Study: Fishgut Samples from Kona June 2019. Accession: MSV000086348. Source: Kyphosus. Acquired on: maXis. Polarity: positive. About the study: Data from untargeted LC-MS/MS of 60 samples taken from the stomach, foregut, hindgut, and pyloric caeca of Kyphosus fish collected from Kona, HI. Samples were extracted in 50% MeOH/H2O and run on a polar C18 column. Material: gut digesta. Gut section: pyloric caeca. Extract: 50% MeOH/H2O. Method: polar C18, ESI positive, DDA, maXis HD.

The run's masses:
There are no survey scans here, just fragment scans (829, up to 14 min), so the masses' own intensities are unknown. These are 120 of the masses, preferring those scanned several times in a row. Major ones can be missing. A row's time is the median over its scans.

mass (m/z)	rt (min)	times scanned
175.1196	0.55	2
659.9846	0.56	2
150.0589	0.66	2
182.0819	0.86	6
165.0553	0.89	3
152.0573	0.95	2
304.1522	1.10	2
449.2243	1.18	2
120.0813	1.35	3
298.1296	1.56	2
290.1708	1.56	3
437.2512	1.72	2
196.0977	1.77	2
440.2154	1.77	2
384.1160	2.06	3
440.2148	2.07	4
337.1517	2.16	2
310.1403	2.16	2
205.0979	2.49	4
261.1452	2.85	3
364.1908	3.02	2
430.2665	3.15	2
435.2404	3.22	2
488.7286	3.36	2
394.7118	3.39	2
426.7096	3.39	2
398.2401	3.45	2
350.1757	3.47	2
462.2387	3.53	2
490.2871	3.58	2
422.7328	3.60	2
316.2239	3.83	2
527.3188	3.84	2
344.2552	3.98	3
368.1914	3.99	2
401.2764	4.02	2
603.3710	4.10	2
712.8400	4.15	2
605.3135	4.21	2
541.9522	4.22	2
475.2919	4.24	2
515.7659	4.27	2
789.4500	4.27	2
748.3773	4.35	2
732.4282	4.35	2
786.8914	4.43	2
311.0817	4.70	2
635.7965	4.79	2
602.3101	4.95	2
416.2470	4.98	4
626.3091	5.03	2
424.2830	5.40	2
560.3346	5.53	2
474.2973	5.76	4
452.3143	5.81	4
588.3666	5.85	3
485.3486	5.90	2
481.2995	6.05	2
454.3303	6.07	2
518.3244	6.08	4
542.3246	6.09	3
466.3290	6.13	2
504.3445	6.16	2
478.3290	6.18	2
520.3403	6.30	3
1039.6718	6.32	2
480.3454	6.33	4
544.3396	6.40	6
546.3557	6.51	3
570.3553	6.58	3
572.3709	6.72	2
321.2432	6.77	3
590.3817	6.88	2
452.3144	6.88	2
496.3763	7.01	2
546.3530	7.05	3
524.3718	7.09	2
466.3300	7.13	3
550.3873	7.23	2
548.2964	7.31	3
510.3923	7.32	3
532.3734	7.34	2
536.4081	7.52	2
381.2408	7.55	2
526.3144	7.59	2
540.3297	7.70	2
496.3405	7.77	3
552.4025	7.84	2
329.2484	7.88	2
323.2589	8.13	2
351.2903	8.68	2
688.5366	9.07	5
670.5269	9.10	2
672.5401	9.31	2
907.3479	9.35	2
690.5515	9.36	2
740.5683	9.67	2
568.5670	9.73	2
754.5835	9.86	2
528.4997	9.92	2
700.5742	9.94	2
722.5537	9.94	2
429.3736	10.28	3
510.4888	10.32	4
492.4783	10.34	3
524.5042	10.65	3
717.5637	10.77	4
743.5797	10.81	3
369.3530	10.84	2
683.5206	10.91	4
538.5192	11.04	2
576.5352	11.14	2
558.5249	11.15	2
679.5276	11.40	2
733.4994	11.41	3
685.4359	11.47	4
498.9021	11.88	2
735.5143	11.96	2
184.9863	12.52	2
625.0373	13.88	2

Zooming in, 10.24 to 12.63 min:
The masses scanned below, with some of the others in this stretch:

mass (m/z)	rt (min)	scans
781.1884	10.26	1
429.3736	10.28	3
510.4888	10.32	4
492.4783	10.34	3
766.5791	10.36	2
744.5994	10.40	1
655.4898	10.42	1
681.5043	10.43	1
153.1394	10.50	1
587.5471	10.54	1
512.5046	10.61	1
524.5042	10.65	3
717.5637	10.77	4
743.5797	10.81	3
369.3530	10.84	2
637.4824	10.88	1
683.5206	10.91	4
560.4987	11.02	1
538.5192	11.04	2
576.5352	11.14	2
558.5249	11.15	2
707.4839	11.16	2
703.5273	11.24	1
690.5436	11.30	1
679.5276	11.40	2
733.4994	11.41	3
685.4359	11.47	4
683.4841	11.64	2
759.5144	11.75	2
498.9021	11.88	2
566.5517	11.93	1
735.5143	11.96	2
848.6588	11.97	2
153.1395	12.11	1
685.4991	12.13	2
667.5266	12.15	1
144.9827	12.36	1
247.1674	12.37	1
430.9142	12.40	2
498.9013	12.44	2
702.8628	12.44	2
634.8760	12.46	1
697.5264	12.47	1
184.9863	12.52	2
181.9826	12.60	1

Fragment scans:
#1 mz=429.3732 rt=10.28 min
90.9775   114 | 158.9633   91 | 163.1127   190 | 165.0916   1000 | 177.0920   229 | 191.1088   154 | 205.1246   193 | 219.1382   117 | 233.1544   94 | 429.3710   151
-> Ion C29H49O2+, likely [M+H]+ of C29H48O2; structure open. Estimated probability 0.70.

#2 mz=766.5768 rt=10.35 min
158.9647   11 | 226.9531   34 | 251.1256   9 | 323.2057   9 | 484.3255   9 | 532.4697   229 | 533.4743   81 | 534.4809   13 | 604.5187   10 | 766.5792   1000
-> Likely the lipid HexCer 36:1;O3 (C42H81NO9, [M+Na]+). Another ion of the same compound would help confirm this. Estimated probability 0.71.

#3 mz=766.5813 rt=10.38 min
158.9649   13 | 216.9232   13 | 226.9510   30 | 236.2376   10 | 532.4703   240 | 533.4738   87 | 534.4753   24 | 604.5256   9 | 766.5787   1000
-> A weak lead: HexCer 36:1;O3, C42H81NO9, [M+Na]+. Another ion of the same compound would help confirm this. Estimated probability 0.56.

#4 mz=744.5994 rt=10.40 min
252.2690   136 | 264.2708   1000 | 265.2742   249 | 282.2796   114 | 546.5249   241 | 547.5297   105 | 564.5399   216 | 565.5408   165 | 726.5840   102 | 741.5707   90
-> Elutes with scan 2, and together they fit one molecule, C42H81NO9, as [M+Na]+ there and [M+H]+ here. A weak lead: HexCer 36:1;O3, C42H81NO9, [M+H]+. Estimated probability 0.60.

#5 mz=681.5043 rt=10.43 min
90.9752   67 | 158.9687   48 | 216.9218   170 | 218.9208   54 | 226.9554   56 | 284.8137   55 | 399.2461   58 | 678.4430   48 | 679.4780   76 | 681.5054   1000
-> Likely inorganic or metal-containing ion. Estimated probability 0.65.

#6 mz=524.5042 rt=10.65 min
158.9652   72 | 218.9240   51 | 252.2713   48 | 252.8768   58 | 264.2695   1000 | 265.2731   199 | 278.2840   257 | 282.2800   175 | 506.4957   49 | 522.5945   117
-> The fragments point to ceramide: Cer 18:1;O2/15:0, C33H65NO3, [M+H]+. Double-bond positions are not determined.

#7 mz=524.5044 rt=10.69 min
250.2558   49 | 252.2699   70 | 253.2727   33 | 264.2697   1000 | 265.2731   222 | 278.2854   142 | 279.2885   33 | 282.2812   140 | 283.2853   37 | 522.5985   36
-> The fragments point to ceramide: Cer 18:1;O2/15:0, C33H65NO3, [M+H]+.

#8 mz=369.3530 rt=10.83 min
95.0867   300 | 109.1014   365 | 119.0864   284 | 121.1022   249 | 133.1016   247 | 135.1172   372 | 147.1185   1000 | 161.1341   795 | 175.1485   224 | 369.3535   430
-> Ion formula C27H45+; adduct and structure open. Estimated probability 1.00. Class: Steroids and steroid derivatives.

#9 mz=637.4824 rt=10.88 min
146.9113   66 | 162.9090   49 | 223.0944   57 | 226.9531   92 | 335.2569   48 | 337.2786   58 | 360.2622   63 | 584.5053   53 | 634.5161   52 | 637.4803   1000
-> Tentative composition C39H66NaO5+.

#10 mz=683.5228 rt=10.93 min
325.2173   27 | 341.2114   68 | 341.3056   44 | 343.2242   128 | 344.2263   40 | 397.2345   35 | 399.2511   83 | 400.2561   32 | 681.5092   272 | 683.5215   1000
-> Candidate ion formulas, none certain: C38H71N2O8+, score 0.23.

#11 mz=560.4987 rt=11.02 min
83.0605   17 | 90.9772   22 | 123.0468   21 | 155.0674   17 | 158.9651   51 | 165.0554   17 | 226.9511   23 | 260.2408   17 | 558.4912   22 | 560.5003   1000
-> Ion formula C34H67NNaO3+; adduct and structure open. Another ion of the same compound would help confirm this.

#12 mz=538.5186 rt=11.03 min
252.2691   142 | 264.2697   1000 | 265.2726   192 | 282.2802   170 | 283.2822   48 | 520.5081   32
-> Fragments are those of a ceramide. Mass fits Cer 18:1;O2/16:0, C34H67NO3, as [M+H]+. Double-bond positions are not determined.

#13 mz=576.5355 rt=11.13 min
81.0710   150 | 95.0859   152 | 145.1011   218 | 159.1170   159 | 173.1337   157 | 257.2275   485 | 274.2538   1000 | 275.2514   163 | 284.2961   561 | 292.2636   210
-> Ion C37H70NO3+, likely [M+H]+ of C37H69NO3; structure open. Estimated probability 0.97.

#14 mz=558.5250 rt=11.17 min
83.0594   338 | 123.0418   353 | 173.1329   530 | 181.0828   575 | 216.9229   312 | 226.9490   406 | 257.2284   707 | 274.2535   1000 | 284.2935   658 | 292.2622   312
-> Appears at about the same time as scan 13, and together they fit one molecule, C37H69NO3, as [M+H]+ there and [M+H-H2O]+ here. That would make the ion C37H68NO2+.

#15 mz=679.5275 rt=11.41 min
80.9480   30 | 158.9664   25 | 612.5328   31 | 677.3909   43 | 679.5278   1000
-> Likely inorganic or metal-containing ion. Estimated probability 0.65.

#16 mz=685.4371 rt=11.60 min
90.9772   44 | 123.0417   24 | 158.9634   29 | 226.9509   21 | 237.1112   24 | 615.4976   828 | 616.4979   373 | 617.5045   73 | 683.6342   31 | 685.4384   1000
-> Tentative composition C42H63NaO4P+. Another ion of the same compound would help confirm this. Much of the strong signal is not assigned to this ion.

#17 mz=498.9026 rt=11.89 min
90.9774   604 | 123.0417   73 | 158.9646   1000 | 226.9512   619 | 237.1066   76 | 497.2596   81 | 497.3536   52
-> Likely salt cluster ion. Estimated probability 0.96.

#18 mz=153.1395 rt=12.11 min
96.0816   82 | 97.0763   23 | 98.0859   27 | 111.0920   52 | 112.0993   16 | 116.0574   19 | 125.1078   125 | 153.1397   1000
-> Ion formula C9H17N2+; adduct and structure open. Estimated probability 1.00.

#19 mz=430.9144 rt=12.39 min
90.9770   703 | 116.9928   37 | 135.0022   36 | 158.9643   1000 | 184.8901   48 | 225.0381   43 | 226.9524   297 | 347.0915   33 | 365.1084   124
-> Likely salt cluster ion. Estimated probability 0.84.

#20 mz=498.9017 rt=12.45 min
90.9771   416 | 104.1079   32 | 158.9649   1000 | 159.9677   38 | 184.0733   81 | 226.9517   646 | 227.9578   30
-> Likely salt cluster ion. Estimated probability 0.80.

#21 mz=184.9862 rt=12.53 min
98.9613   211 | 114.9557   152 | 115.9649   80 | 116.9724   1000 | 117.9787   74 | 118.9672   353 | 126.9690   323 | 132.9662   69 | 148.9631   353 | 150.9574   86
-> Likely inorganic or metal-containing ion. Estimated probability 0.80.

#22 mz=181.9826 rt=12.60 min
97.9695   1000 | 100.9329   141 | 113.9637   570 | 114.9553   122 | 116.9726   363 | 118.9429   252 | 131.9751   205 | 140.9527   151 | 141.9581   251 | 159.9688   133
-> Likely inorganic or metal-containing ion. Estimated probability 0.80.

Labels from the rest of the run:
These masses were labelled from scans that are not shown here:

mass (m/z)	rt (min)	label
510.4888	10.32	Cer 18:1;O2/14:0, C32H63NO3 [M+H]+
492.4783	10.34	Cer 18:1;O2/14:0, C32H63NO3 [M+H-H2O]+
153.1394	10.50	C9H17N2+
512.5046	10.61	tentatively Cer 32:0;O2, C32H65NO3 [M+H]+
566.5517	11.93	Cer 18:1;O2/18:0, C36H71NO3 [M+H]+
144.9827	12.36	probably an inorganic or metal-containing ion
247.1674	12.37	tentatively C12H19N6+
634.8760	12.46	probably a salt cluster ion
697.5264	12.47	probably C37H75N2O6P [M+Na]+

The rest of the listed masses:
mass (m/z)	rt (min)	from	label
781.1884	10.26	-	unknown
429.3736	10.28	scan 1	probably C29H48O2 [M+H]+
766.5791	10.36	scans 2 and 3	likely HexCer 36:1;O3, C42H81NO9 [M+Na]+
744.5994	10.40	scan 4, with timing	probably [M+H]+ of the molecule that gives 766.5791 (likely HexCer 36:1;O3)
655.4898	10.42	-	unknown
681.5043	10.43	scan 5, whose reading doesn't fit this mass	unknown
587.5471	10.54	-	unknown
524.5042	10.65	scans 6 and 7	Cer 18:1;O2/15:0, C33H65NO3 [M+H]+
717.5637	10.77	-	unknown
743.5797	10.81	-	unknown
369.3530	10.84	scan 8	C27H45+
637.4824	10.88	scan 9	tentatively C39H66NaO5+
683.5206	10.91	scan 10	unknown
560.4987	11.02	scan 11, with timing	probably [M+Na]+ of the molecule that gives 538.5192 (Cer 18:1;O2/16:0)
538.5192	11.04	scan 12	Cer 18:1;O2/16:0, C34H67NO3 [M+H]+
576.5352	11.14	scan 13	probably C37H69NO3 [M+H]+
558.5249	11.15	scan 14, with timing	probably [M+H-H2O]+ of the molecule that gives 576.5352 (C37H69NO3)
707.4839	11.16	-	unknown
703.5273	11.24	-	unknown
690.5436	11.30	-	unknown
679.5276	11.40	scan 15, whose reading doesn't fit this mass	unknown
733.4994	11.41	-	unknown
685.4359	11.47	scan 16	tentatively C42H63NaO4P+ (the spectrum may be mixed)
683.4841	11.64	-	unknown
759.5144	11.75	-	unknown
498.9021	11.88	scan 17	probably a salt cluster ion
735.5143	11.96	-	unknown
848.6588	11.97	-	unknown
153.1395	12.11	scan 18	C9H17N2+
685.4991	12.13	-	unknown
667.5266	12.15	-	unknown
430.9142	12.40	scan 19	probably a salt cluster ion
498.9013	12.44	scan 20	probably a salt cluster ion
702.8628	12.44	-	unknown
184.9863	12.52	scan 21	probably an inorganic or metal-containing ion
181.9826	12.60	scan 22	probably an inorganic or metal-containing ion

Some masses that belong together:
- At 10.36 min, 2 masses probably come from one molecule, likely HexCer 36:1;O3 (C42H81NO9): 766.5791 [M+Na]+ and 744.5994 [M+H]+.
- At 11.04 min, 2 masses probably come from one molecule, Cer 18:1;O2/16:0 (C34H67NO3): 538.5192 [M+H]+ and 560.4987 [M+Na]+.
- At 11.14 min, 2 masses probably come from one molecule, C37H69NO3: 576.5352 [M+H]+ and 558.5249 [M+H-H2O]+.